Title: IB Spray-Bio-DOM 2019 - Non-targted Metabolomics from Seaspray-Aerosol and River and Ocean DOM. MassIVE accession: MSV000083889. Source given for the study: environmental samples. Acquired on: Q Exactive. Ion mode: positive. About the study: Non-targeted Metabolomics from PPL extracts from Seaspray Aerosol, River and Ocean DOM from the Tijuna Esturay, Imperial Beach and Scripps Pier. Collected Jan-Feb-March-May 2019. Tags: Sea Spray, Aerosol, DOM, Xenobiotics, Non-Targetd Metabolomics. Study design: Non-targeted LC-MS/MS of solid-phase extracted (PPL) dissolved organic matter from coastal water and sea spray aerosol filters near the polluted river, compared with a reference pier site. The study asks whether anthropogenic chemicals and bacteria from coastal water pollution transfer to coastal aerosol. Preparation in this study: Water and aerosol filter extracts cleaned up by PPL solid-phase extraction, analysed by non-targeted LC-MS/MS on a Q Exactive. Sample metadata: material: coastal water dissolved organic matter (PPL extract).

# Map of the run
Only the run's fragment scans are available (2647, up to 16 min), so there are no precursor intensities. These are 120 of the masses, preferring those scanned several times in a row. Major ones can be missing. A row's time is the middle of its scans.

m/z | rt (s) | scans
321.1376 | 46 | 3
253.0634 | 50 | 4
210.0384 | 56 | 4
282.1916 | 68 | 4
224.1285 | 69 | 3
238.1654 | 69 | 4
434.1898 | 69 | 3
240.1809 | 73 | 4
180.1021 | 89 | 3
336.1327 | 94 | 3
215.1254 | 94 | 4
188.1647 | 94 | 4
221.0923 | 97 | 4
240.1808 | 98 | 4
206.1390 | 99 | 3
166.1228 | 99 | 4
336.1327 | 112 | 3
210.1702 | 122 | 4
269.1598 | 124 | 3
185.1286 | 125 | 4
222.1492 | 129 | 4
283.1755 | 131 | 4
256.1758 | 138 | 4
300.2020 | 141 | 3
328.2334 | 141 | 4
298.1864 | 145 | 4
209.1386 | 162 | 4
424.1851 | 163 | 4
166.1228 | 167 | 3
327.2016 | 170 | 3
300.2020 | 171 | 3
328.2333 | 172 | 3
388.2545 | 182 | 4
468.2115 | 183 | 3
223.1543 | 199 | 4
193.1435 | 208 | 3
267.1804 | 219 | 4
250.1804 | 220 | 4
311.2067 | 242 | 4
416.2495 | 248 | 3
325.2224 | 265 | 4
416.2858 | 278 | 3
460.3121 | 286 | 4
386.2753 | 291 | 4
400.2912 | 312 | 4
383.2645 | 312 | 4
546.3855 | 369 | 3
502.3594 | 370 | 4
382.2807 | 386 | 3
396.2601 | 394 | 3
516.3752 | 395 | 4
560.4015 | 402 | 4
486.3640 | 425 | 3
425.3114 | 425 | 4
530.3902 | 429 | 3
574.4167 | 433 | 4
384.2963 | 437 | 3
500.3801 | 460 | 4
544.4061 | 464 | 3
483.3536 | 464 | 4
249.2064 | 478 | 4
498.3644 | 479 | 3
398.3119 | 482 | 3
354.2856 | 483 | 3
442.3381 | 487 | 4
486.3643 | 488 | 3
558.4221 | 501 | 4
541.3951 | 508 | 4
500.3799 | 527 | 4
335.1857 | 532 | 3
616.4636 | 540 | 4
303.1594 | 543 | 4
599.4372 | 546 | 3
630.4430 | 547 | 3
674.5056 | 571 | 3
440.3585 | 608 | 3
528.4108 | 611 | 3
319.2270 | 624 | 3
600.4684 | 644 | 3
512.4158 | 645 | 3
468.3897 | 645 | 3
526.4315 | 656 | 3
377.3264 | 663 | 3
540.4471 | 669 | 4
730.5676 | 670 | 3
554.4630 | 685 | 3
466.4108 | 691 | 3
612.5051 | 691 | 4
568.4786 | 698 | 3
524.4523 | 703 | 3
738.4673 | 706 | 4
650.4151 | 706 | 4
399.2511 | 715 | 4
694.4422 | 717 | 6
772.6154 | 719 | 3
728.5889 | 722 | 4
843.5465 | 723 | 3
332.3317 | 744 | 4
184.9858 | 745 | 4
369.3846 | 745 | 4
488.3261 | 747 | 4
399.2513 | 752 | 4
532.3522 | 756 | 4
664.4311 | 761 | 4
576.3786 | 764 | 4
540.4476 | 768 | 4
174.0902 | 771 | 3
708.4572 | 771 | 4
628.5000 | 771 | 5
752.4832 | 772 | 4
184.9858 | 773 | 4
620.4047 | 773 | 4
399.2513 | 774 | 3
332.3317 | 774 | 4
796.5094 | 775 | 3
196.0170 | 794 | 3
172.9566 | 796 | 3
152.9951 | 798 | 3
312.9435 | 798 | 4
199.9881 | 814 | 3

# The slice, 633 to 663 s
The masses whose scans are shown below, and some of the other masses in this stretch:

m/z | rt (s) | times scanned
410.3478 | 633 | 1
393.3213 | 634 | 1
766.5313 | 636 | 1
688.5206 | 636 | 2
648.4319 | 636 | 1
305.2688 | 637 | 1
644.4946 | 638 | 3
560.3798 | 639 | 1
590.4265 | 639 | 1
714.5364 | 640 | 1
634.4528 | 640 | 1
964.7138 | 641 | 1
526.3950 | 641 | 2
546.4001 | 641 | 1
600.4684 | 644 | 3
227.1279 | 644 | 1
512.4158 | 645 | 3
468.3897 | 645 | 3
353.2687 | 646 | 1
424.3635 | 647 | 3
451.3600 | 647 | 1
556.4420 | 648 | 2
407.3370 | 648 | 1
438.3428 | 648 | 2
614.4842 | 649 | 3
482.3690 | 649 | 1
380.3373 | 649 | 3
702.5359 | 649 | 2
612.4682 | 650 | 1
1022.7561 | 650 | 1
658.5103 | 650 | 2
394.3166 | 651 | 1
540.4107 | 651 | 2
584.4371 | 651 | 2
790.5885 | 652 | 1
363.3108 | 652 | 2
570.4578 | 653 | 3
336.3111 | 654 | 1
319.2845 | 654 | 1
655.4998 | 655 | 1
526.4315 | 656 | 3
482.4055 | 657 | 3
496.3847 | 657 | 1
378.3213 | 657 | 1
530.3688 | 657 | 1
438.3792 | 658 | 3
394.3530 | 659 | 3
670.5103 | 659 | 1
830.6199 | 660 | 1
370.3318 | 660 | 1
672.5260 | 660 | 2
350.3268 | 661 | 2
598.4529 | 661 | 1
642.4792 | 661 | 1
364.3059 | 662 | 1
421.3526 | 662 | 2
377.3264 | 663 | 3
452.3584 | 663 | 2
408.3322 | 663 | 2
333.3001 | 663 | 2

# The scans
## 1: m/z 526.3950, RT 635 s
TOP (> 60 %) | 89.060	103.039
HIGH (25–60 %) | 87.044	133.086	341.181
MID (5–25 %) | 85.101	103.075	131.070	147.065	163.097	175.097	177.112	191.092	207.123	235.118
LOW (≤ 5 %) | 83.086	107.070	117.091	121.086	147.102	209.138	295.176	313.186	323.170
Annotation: Likely formula C26H52O9 ([M+NH4]+, ion C26H56NO9+).
Peak assignments:
- 341.181 C14H29O9+ loss of C12H27N
- 235.118 C10H19O6+
- 207.123 C9H19O5+
- 191.092 C8H15O5+
- 177.112 C8H17O4+
- 175.097 C8H15O4+
- 163.097 C7H15O4+
- 147.065 C6H11O4+
- 131.070 C6H11O3+
- 103.075 C5H11O2+
- 103.039 C4H7O3+
- 89.060 C4H9O2+
- 87.044 C4H7O2+
- 85.101 C6H13+
Chance of each structure for C26H52O9 [M+NH4]+:
- CCCCCCCCCCCCOCCOCCOCCOCCOCCOCCOCC(=O)O (18%)
- something else (82%)

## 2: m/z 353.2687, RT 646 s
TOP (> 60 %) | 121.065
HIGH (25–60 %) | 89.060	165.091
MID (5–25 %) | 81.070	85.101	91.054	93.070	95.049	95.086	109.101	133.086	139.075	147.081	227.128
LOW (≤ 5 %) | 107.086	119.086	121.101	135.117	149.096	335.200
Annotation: Likely formula C21H36O4 ([M+H]+, ion C21H37O4+).
Peak assignments:
- 227.128 C12H19O4+ loss of C9H18
- 165.091 C10H13O2+ loss of C11H24O2
- 147.081 C10H11O+
- 139.075 C8H11O2+
- 121.101 C9H13+
- 121.065 C8H9O+
- 109.101 C8H13+
- 95.086 C7H11+
- 95.049 C6H7O+
- 93.070 C7H9+
- 91.054 C7H7+
- 85.101 C6H13+
- 81.070 C6H9+
Chance of each structure for C21H36O4 [M+H]+:
- 2-[2-[2-(4-nonylphenoxy)ethoxy]ethoxy]ethanol, CCCCCCCCCc1ccc(OCCOCCOCCO)cc1 (20%)
- something else (80%)

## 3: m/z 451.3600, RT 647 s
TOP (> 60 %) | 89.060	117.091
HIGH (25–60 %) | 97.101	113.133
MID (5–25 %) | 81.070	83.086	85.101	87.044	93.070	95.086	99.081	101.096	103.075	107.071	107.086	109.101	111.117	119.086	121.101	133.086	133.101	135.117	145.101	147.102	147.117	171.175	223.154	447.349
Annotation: Small ions: 171.175 C11H23O+, 147.117 C11H15+, 147.102 C7H15O3+, 145.101 C11H13+, 135.117 C10H15+, 121.101 C9H13+, 119.086 C9H11+, 117.091 C6H13O2+, 113.133 C8H17+, 111.117 C8H15+, 109.101 C8H13+, 107.086 C8H11+, 107.071 C4H11O3+, 103.075 C5H11O2+, 101.096 C6H13O+, 99.081 C6H11O+, 97.101 C7H13+, 95.086 C7H11+, 93.070 C7H9+, 89.060 C4H9O2+, 87.044 C4H7O2+, 85.101 C6H13+, 83.086 C6H11+, 81.070 C6H9+.

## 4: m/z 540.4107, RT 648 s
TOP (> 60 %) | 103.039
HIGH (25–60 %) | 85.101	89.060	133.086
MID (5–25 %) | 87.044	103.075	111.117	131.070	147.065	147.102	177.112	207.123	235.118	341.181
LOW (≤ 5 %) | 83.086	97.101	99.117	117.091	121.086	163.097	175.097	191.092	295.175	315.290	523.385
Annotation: Likely formula C27H54O9 ([M+NH4]+, ion C27H58NO9+). Class: Carboxylic acids and derivatives.
Peak assignments:
- 523.385 C27H55O9+ loss of NH3
- 341.181 C14H29O9+ loss of C13H29N
- 235.118 C10H19O6+
- 207.123 C9H19O5+
- 191.092 C8H15O5+
- 177.112 C8H17O4+
- 147.102 C7H15O3+
- 147.065 C6H11O4+
- 131.070 C6H11O3+
- 111.117 C8H15+
- 103.075 C5H11O2+
- 103.039 C4H7O3+
- 89.060 C4H9O2+
- 87.044 C4H7O2+
- 85.101 C6H13+
Chance of each structure for C27H54O9 [M+NH4]+:
- CCCCCCCCCCCCCOCCOCCOCCOCCOCCOCCOCC(=O)O (13%)
- something else (87%)

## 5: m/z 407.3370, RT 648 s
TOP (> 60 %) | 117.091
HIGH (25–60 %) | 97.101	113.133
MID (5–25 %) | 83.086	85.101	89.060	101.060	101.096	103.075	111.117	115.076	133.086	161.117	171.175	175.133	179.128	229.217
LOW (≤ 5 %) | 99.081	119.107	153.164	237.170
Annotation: Likely formula C22H46O6 ([M+H]+, ion C22H47O6+). Class: Organooxygen compounds.
Peak assignments:
- 229.217 C14H29O2+ loss of C8H18O4
- 179.128 C8H19O4+
- 175.133 C9H19O3+
- 171.175 C11H23O+
- 161.117 C8H17O3+
- 153.164 C11H21+
- 119.107 C6H15O2+
- 117.091 C6H13O2+
- 115.076 C6H11O2+
- 113.133 C8H17+
- 111.117 C8H15+
- 103.075 C5H11O2+
- 101.096 C6H13O+
- 101.060 C5H9O2+
- 99.081 C6H11O+
- 97.101 C7H13+
- 85.101 C6H13+
- 83.086 C6H11+

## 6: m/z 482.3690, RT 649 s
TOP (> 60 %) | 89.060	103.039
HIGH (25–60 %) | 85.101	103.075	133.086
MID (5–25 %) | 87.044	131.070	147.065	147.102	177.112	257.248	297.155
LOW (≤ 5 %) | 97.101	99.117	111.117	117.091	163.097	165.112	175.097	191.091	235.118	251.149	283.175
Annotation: Likely formula C24H48O8 ([M+NH4]+, ion C24H52NO8+).
Peak assignments:
- 297.155 C12H25O8+ loss of C12H27N
- 283.175 C12H27O7+ loss of C12H25NO
- 257.248 C16H33O2+
- 251.149 C11H23O6+
- 177.112 C8H17O4+
- 175.097 C8H15O4+
- 165.112 C7H17O4+
- 163.097 C7H15O4+
- 147.102 C7H15O3+
- 147.065 C6H11O4+
- 131.070 C6H11O3+
- 103.075 C5H11O2+
- 103.039 C4H7O3+
- 97.101 C7H13+
- 89.060 C4H9O2+
- 87.044 C4H7O2+
- 85.101 C6H13+
Chance of each structure for C24H48O8 [M+NH4]+:
- 3,6,9,12,15,18-Hexaoxatriacontanoic acid, CCCCCCCCCCCCOCCOCCOCCOCCOCCOCC(=O)O (24%)
- something else (76%)

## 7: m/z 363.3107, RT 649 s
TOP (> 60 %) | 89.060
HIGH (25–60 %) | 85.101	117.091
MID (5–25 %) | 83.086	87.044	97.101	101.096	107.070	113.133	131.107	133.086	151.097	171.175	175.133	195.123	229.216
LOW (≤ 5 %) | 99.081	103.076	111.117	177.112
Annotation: Composition C20H43O5+; not identified further. Class: Organooxygen compounds.
Peak assignments:
- 229.216 C14H29O2+ loss of C6H14O3
- 195.123 C8H19O5+ loss of C12H24
- 175.133 C9H19O3+ loss of C11H24O2
- 171.175 C11H23O+ loss of C9H20O4
- 151.097 C6H15O4+
- 131.107 C7H15O2+
- 117.091 C6H13O2+
- 113.133 C8H17+
- 111.117 C8H15+
- 107.070 C4H11O3+
- 101.096 C6H13O+
- 97.101 C7H13+
- 87.044 C4H7O2+
- 85.101 C6H13+
- 83.086 C6H11+

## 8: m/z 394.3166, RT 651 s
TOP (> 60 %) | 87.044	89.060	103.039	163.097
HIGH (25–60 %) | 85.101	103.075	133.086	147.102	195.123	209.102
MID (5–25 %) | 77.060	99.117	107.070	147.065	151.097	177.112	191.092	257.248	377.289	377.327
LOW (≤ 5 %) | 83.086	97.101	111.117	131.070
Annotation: Likely formula C20H40O6 ([M+NH4]+, ion C20H44NO6+).
Peak assignments:
- 257.248 C16H33O2+ loss of C4H11NO4
- 209.102 C8H17O6+ loss of C12H27N
- 195.123 C8H19O5+ loss of C12H25NO
- 191.092 C8H15O5+
- 177.112 C8H17O4+
- 163.097 C7H15O4+
- 151.097 C6H15O4+
- 147.102 C7H15O3+
- 147.065 C6H11O4+
- 107.070 C4H11O3+
- 103.075 C5H11O2+
- 103.039 C4H7O3+
- 99.117 C7H15+
- 97.101 C7H13+
- 89.060 C4H9O2+
- 87.044 C4H7O2+
- 85.101 C6H13+
- 77.060 C3H9O2+
Chance of each structure for C20H40O6 [M+NH4]+:
- 2-[2-[2-(2-dodecoxyethoxy)ethoxy]ethoxy]acetic acid, CCCCCCCCCCCCOCCOCCOCCOCC(=O)O (37%)
- something else (63%)

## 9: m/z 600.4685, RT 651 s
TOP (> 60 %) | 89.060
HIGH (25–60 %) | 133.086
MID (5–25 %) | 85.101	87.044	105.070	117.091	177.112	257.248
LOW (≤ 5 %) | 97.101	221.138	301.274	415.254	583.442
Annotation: Likely formula C30H62O10 ([M+NH4]+, ion C30H66NO10+).
Peak assignments:
- 583.442 C30H63O10+ loss of NH3
- 257.248 C16H33O2+
- 177.112 C8H17O4+
- 117.091 C6H13O2+
- 105.070 C8H9+
- 89.060 C4H9O2+
- 87.044 C4H7O2+
- 85.101 C6H13+
Chance of each structure for C30H62O10 [M+NH4]+:
- CCCCCCCCCCOCC(C)OCC(C)OCCOCCOCCOCCOCCOCCOCCO (51%)
- Polidocanol, CCCCCCCCCCCCOCCOCCOCCOCCOCCOCCOCCOCCOCCO (3%)
- something else (46%)

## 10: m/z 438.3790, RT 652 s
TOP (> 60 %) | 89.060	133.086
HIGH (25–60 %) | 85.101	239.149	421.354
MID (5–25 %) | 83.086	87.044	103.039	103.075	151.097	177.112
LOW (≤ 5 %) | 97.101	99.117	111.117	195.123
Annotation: Likely formula C23H48O6 ([M+NH4]+, ion C23H52NO6+).
Peak assignments:
- 421.354 C23H49O6+ loss of NH3
- 239.149 C10H23O6+ loss of C13H29N
- 195.123 C8H19O5+
- 151.097 C6H15O4+
- 103.075 C5H11O2+
- 103.039 C4H7O3+
- 99.117 C7H15+
- 97.101 C7H13+
- 87.044 C4H7O2+
- 85.101 C6H13+
- 83.086 C6H11+

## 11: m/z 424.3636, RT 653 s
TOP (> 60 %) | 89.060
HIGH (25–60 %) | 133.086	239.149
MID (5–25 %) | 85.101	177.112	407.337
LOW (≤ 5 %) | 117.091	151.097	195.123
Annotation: Appears at about the same time as scan 5, and the two masses fit one molecule, C22H46O6, as [M+H]+ there and [M+NH4]+ here. [M+NH4]+ of C22H46O6; probably Laureth-5, CCCCCCCCCCCCOCCOCCOCCOCCOCCO or a near isomer.
Peak assignments:
- 407.337 C22H47O6+ loss of NH3
- 239.149 C10H23O6+ loss of C12H27N
- 151.097 C6H15O4+
- 85.101 C6H13+

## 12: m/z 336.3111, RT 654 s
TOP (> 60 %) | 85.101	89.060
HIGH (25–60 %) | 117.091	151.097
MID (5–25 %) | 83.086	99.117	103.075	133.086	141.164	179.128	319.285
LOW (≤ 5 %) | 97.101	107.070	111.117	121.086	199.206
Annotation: [M+NH4]+ of C18H38O4; a weak lead is Triethylene Glycol Monododecyl Ether, CCCCCCCCCCCCOCCOCCOCCO or something close to it.
Peak assignments:
- 319.285 C18H39O4+ loss of NH3
- 179.128 C8H19O4+ loss of C10H23N
- 151.097 C6H15O4+ loss of C12H27N
- 141.164 C10H21+
- 121.086 C5H13O3+
- 117.091 C6H13O2+
- 103.075 C5H11O2+
- 99.117 C7H15+
- 97.101 C7H13+
- 85.101 C6H13+
- 83.086 C6H11+

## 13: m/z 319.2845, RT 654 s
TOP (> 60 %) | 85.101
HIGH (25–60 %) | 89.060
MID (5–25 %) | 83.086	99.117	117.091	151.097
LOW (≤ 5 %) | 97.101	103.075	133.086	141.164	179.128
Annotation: Elutes with scan 12, and the two masses fit one molecule, C18H38O4, as [M+NH4]+ there and [M+H]+ here. That would make the ion C18H39O4+.
Peak assignments:
- 179.128 C8H19O4+ loss of C10H20
- 151.097 C6H15O4+ loss of C12H24
- 141.164 C10H21+ loss of C8H18O4
- 117.091 C6H13O2+
- 103.075 C5H11O2+
- 99.117 C7H15+
- 97.101 C7H13+
- 85.101 C6H13+
- 83.086 C6H11+
Chance of each structure for C18H38O4 [M+H]+:
- Triethylene Glycol Monododecyl Ether, CCCCCCCCCCCCOCCOCCOCCO (18%)
- 2-[2-[2-(3-methylundecoxy)ethoxy]ethoxy]ethanol, CCCCCCCCC(C)CCOCCOCCOCCO (4%)
- something else (78%)

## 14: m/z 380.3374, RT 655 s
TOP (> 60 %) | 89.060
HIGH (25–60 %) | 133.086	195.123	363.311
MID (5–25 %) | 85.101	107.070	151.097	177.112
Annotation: [M+NH4]+ of C20H42O5; probably 3,6,9,12-Tetraoxatetracosan-1-ol, CCCCCCCCCCCCOCCOCCOCCOCCO or a near isomer.
Peak assignments:
- 363.311 C20H43O5+ loss of NH3
- 195.123 C8H19O5+ loss of C12H27N
- 151.097 C6H15O4+
- 107.070 C4H11O3+
- 85.101 C6H13+

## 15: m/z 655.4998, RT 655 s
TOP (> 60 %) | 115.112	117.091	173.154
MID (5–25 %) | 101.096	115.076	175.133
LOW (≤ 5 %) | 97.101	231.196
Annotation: Composition C34H71O11+; not identified further. Class: Organooxygen compounds.
Peak assignments:
- 175.133 C9H19O3+
- 173.154 C10H21O2+
- 117.091 C6H13O2+
- 115.112 C7H15O+
- 115.076 C6H11O2+
- 101.096 C6H13O+
- 97.101 C7H13+

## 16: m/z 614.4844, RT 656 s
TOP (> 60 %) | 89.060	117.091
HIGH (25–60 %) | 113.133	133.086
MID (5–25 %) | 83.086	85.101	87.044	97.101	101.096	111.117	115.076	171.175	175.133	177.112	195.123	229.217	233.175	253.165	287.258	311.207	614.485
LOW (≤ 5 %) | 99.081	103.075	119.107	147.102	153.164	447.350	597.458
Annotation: Likely formula C31H64O10 ([M+NH4]+, ion C31H68NO10+).
Peak assignments:
- 614.485 C31H68NO10+ (precursor)
- 597.458 C31H65O10+ loss of NH3
- 311.207 C14H31O7+
- 287.258 C17H35O3+
- 253.165 C11H25O6+
- 233.175 C12H25O4+
- 229.217 C14H29O2+
- 195.123 C8H19O5+
- 177.112 C8H17O4+
- 175.133 C9H19O3+
- 171.175 C11H23O+
- 153.164 C11H21+
- 147.102 C7H15O3+
- 119.107 C6H15O2+
- 117.091 C6H13O2+
- 115.076 C6H11O2+
- 113.133 C8H17+
- 111.117 C8H15+
- 101.096 C6H13O+
- 97.101 C7H13+
- 89.060 C4H9O2+
- 87.044 C4H7O2+
- 85.101 C6H13+
- 83.086 C6H11+
Chance of each structure for C31H64O10 [M+NH4]+:
- CCCCCCCCOCC(C)OCC(C)OCC(C)OCC(C)OCC(C)OCCOCCOCCOCCO (in silico) (23%)
- something else (77%)

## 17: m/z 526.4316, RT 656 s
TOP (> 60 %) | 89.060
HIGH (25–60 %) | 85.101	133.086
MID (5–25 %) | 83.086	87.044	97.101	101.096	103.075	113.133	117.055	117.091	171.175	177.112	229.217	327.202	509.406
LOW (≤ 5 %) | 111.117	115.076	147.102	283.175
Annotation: Likely formula C27H56O8 ([M+NH4]+, ion C27H60NO8+).
Peak assignments:
- 509.406 C27H57O8+ loss of NH3
- 327.202 C14H31O8+ loss of C13H29N
- 229.217 C14H29O2+
- 171.175 C11H23O+
- 147.102 C7H15O3+
- 117.091 C6H13O2+
- 117.055 C5H9O3+
- 113.133 C8H17+
- 103.075 C5H11O2+
- 101.096 C6H13O+
- 97.101 C7H13+
- 87.044 C4H7O2+
- 85.101 C6H13+
- 83.086 C6H11+
Chance of each structure for C27H56O8 [M+NH4]+:
- CCCCCCCCCCCCCOCCOCCOCCOCCOCCOCCOCCO (19%)
- CCCCCCCCCCCC(C)OCCOCCOCCOCCOCCOCCOCCO (in silico) (10%)
- something else (71%)

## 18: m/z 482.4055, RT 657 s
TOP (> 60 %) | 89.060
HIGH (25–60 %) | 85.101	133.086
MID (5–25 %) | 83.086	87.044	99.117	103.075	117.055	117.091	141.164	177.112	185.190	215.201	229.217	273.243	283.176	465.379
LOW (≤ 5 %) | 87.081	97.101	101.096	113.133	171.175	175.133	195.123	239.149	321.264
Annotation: Likely formula C25H52O7 ([M+NH4]+, ion C25H56NO7+).
Peak assignments:
- 465.379 C25H53O7+ loss of NH3
- 283.176 C12H27O7+ loss of C13H29N
- 229.217 C14H29O2+
- 215.201 C13H27O2+
- 195.123 C8H19O5+
- 185.190 C12H25O+
- 175.133 C9H19O3+
- 171.175 C11H23O+
- 141.164 C10H21+
- 117.091 C6H13O2+
- 117.055 C5H9O3+
- 113.133 C8H17+
- 103.075 C5H11O2+
- 99.117 C7H15+
- 87.044 C4H7O2+
- 85.101 C6H13+
- 83.086 C6H11+

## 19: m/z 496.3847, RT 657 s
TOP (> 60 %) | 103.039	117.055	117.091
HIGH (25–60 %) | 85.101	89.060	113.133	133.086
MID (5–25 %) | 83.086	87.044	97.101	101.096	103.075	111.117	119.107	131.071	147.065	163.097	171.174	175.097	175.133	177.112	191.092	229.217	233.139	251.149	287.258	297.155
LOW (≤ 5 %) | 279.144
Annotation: Likely formula C25H50O8 ([M+NH4]+, ion C25H54NO8+).
Peak assignments:
- 297.155 C12H25O8+ loss of C13H29N
- 287.258 C17H35O3+
- 251.149 C11H23O6+
- 233.139 C11H21O5+
- 229.217 C14H29O2+
- 191.092 C8H15O5+
- 177.112 C8H17O4+
- 175.133 C9H19O3+
- 175.097 C8H15O4+
- 171.174 C11H23O+
- 163.097 C7H15O4+
- 147.065 C6H11O4+
- 131.071 C6H11O3+
- 119.107 C6H15O2+
- 117.091 C6H13O2+
- 117.055 C5H9O3+
- 113.133 C8H17+
- 111.117 C8H15+
- 103.075 C5H11O2+
- 103.039 C4H7O3+
- 101.096 C6H13O+
- 97.101 C7H13+
- 89.060 C4H9O2+
- 87.044 C4H7O2+
- 85.101 C6H13+
- 83.086 C6H11+

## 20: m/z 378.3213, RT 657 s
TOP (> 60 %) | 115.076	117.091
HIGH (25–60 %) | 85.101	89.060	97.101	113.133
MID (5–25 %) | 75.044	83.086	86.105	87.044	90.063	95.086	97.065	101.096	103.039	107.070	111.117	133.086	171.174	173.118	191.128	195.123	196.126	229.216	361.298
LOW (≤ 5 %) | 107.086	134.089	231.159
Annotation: Likely formula C20H40O5 ([M+NH4]+, ion C20H44NO5+).
Peak assignments:
- 229.216 C14H29O2+ loss of C6H15NO3
- 195.123 C8H19O5+ loss of C12H25N
- 191.128 C9H19O4+ loss of C11H25NO
- 173.118 C9H17O3+
- 171.174 C11H23O+
- 117.091 C6H13O2+
- 115.076 C6H11O2+
- 113.133 C8H17+
- 111.117 C8H15+
- 107.086 C8H11+
- 107.070 C4H11O3+
- 103.039 C4H7O3+
- 101.096 C6H13O+
- 97.101 C7H13+
- 97.065 C6H9O+
- 95.086 C7H11+
- 87.044 C4H7O2+
- 85.101 C6H13+
- 83.086 C6H11+
- 75.044 C3H7O2+

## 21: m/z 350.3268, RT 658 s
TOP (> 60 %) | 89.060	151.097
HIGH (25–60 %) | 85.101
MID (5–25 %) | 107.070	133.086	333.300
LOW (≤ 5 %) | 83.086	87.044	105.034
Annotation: Likely formula C19H40O4 ([M+NH4]+, ion C19H44NO4+).
Peak assignments:
- 333.300 C19H41O4+ loss of NH3
- 151.097 C6H15O4+ loss of C13H29N
- 107.070 C4H11O3+
- 85.101 C6H13+
- 83.086 C6H11+
Chance of each structure for C19H40O4 [M+NH4]+:
- 2-[2-(2-tridecoxyethoxy)ethoxy]ethanol, CCCCCCCCCCCCCOCCOCCOCCO (48%)
- something else (52%)

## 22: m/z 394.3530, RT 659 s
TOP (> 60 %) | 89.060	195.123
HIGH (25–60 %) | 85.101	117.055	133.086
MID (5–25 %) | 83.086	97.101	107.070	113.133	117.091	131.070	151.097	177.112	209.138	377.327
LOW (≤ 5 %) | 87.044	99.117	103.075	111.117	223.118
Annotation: Likely formula C21H44O5 ([M+NH4]+, ion C21H48NO5+).
Peak assignments:
- 377.327 C21H45O5+ loss of NH3
- 209.138 C9H21O5+ loss of C12H27N
- 195.123 C8H19O5+ loss of C13H29N
- 151.097 C6H15O4+
- 131.070 C6H11O3+
- 117.091 C6H13O2+
- 117.055 C5H9O3+
- 113.133 C8H17+
- 107.070 C4H11O3+
- 103.075 C5H11O2+
- 97.101 C7H13+
- 85.101 C6H13+
- 83.086 C6H11+
Chance of each structure for C21H44O5 [M+NH4]+:
- 2-[2-[2-(2-tridecoxyethoxy)ethoxy]ethoxy]ethanol, CCCCCCCCCCCCCOCCOCCOCCOCCO (39%)
- 2-[2-[2-[2-(11-methyldodecoxy)ethoxy]ethoxy]ethoxy]ethanol, CC(C)CCCCCCCCCCOCCOCCOCCOCCO (11%)
- CCCCCCCCCC(C)CCOCCOCCOCCOCCO (in silico) (3%)
- something else (47%)

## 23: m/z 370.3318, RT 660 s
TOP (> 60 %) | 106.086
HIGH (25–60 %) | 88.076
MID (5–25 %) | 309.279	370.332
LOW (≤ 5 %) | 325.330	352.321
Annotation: [M+H]+ of FA 18:1 amide of diethanolamine, C22H43NO3.
Peak assignments:
- 370.332 C22H44NO3+ (precursor)
- 309.279 C20H37O2+ loss of C2H7NO
- 106.086 C4H12NO2+
- 88.076 C4H10NO+

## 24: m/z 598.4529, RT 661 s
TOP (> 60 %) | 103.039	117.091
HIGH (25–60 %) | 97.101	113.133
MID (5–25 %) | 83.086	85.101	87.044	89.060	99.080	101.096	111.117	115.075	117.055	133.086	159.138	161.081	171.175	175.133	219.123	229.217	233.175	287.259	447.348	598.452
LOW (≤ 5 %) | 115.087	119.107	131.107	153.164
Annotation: Likely formula C30H60O10 ([M+NH4]+, ion C30H64NO10+).
Peak assignments:
- 598.452 C30H64NO10+ (precursor)
- 287.259 C17H35O3+
- 233.175 C12H25O4+
- 229.217 C14H29O2+
- 219.123 C10H19O5+
- 175.133 C9H19O3+
- 171.175 C11H23O+
- 161.081 C7H13O4+
- 159.138 C9H19O2+
- 153.164 C11H21+
- 131.107 C7H15O2+
- 119.107 C6H15O2+
- 117.091 C6H13O2+
- 117.055 C5H9O3+
- 115.075 C6H11O2+
- 113.133 C8H17+
- 111.117 C8H15+
- 103.039 C4H7O3+
- 101.096 C6H13O+
- 99.080 C6H11O+
- 97.101 C7H13+
- 89.060 C4H9O2+
- 87.044 C4H7O2+
- 85.101 C6H13+
- 83.086 C6H11+

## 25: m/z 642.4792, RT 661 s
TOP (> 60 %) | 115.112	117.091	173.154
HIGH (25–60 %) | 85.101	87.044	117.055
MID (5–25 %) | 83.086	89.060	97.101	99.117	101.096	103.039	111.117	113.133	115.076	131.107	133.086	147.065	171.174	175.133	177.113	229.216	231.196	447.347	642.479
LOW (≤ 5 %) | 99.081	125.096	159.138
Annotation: Likely formula C32H64O11 ([M+NH4]+, ion C32H68NO11+).
Peak assignments:
- 642.479 C32H68NO11+ (precursor)
- 231.196 C13H27O3+
- 229.216 C14H29O2+
- 177.113 C8H17O4+
- 175.133 C9H19O3+
- 173.154 C10H21O2+
- 171.174 C11H23O+
- 147.065 C6H11O4+
- 131.107 C7H15O2+
- 117.091 C6H13O2+
- 117.055 C5H9O3+
- 115.112 C7H15O+
- 115.076 C6H11O2+
- 113.133 C8H17+
- 111.117 C8H15+
- 103.039 C4H7O3+
- 101.096 C6H13O+
- 99.117 C7H15+
- 99.081 C6H11O+
- 97.101 C7H13+
- 89.060 C4H9O2+
- 87.044 C4H7O2+
- 85.101 C6H13+
- 83.086 C6H11+

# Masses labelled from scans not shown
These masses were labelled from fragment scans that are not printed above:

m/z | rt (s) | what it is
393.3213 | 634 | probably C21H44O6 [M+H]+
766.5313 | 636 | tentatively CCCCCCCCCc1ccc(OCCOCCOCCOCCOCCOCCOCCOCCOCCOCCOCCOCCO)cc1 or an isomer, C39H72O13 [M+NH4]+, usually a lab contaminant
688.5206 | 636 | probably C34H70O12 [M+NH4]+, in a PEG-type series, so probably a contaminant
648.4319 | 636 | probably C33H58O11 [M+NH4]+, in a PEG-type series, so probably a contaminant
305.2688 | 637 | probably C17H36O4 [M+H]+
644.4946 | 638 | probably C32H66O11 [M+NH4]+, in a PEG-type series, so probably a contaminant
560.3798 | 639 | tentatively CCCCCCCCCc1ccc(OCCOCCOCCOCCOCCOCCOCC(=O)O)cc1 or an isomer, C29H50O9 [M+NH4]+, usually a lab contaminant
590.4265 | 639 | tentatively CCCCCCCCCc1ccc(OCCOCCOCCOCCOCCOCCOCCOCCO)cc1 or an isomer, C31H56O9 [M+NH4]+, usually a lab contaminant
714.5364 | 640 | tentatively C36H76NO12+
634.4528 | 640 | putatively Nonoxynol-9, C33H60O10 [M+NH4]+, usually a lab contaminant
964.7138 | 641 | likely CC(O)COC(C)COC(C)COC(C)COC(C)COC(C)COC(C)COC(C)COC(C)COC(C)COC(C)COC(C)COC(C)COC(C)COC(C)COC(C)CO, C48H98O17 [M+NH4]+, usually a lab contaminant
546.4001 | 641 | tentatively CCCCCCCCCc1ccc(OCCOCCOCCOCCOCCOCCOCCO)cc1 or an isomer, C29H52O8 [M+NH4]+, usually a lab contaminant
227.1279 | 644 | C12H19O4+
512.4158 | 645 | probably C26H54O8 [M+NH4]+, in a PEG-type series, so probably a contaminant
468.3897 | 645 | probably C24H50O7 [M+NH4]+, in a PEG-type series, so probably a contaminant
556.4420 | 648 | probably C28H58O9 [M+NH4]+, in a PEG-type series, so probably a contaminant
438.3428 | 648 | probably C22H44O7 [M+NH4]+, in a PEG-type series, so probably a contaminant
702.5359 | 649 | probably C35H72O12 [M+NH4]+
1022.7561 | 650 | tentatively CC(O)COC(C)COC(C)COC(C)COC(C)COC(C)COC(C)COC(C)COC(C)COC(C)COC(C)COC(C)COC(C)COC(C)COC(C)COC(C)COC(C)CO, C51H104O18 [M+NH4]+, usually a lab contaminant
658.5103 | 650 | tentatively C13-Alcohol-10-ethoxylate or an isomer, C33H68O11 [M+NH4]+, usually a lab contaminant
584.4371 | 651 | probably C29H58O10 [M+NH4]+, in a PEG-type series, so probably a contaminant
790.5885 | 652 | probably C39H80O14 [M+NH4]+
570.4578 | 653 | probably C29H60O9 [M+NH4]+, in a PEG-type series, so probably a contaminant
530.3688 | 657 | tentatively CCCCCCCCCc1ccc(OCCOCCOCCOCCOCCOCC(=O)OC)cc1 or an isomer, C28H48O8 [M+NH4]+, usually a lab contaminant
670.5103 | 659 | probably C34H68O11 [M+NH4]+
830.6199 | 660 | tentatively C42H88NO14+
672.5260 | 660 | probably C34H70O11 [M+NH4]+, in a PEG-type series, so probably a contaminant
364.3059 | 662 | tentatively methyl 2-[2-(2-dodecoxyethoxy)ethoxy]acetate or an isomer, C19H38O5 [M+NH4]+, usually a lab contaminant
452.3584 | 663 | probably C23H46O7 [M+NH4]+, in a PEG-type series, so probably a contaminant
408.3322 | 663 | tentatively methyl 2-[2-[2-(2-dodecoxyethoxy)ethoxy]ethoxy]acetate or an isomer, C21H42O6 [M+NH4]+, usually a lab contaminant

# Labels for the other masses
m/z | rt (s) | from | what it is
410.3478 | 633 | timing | probably [M+NH4]+ of the molecule that gives 393.3213 (C21H44O6)
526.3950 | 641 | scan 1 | probably C26H52O9 [M+NH4]+, in a PEG-type series, so probably a contaminant
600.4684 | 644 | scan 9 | probably C30H62O10 [M+NH4]+, in a PEG-type series, so probably a contaminant
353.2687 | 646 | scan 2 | probably C21H36O4 [M+H]+
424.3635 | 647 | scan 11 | likely Laureth-5 or an isomer, C22H46O6 [M+NH4]+, usually a lab contaminant
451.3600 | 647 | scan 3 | unlabelled
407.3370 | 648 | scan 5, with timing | probably [M+H]+ of the molecule that gives 424.3635 (likely Laureth-5 or an isomer), usually a lab contaminant
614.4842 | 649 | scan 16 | probably C31H64O10 [M+NH4]+
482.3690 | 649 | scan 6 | probably C24H48O8 [M+NH4]+, in a PEG-type series, so probably a contaminant
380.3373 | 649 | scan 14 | likely 3,6,9,12-Tetraoxatetracosan-1-ol or an isomer, C20H42O5 [M+NH4]+, usually a lab contaminant
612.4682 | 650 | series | likely an ethoxylated polymer, in a series 44.026 Da apart in neutral mass
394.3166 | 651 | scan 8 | probably C20H40O6 [M+NH4]+, in a PEG-type series, so probably a contaminant
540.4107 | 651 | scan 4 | probably C27H54O9 [M+NH4]+, in a PEG-type series, so probably a contaminant
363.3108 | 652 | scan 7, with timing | probably [M+H]+ of the molecule that gives 380.3373 (likely 3,6,9,12-Tetraoxatetracosan-1-ol or an isomer), usually a lab contaminant
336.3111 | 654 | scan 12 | tentatively Triethylene Glycol Monododecyl Ether or an isomer, C18H38O4 [M+NH4]+, usually a lab contaminant
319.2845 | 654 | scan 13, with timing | probably [M+H]+ of the molecule that gives 336.3111 (tentatively Triethylene Glycol Monododecyl Ether or an isomer), usually a lab contaminant
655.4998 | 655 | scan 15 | C34H71O11+
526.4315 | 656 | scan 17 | probably C27H56O8 [M+NH4]+, in a PEG-type series, so probably a contaminant
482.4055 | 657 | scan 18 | probably C25H52O7 [M+NH4]+, in a PEG-type series, so probably a contaminant
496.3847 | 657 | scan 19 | probably C25H50O8 [M+NH4]+, in a PEG-type series, so probably a contaminant
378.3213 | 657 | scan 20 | probably C20H40O5 [M+NH4]+
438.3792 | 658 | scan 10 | probably C23H48O6 [M+NH4]+, in a PEG-type series, so probably a contaminant
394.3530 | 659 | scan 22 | probably C21H44O5 [M+NH4]+, in a PEG-type series, so probably a contaminant
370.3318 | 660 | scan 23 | FA 18:1 amide of diethanolamine, C22H43NO3 [M+H]+, usually a lab contaminant
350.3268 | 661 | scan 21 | probably C19H40O4 [M+NH4]+, in a PEG-type series, so probably a contaminant
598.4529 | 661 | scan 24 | probably C30H60O10 [M+NH4]+
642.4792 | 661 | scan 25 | probably C32H64O11 [M+NH4]+
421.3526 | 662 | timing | probably [M+H]+ of the molecule that gives 438.3792 (C23H48O6), in a PEG-type series, so probably a contaminant
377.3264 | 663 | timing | probably [M+H]+ of the molecule that gives 394.3530 (C21H44O5), in a PEG-type series, so probably a contaminant
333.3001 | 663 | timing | probably [M+H]+ of the molecule that gives 350.3268 (C19H40O4), in a PEG-type series, so probably a contaminant

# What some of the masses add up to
- At 634 s, 2 masses probably come from one molecule, C21H44O6: 393.3213 [M+H]+ and 410.3478 [M+NH4]+.
- At 647 s, 2 masses probably come from one molecule, likely Laureth-5 or an isomer (C22H46O6), usually a lab contaminant: 424.3635 [M+NH4]+ and 407.3370 [M+H]+.
- At 649 s, 2 masses probably come from one molecule, likely 3,6,9,12-Tetraoxatetracosan-1-ol or an isomer (C20H42O5), usually a lab contaminant: 380.3373 [M+NH4]+ and 363.3108 [M+H]+.
- At 654 s, 2 masses probably come from one molecule, tentatively Triethylene Glycol Monododecyl Ether or an isomer (C18H38O4), usually a lab contaminant: 336.3111 [M+NH4]+ and 319.2845 [M+H]+.
- At 658 s, 2 masses probably come from one molecule, C23H48O6, in a PEG-type series, so probably a contaminant: 438.3792 [M+NH4]+ and 421.3526 [M+H]+.
- At 659 s, 2 masses probably come from one molecule, C21H44O5, in a PEG-type series, so probably a contaminant: 394.3530 [M+NH4]+ and 377.3264 [M+H]+.
- At 661 s, 2 masses probably come from one molecule, C19H40O4, in a PEG-type series, so probably a contaminant: 350.3268 [M+NH4]+ and 333.3001 [M+H]+.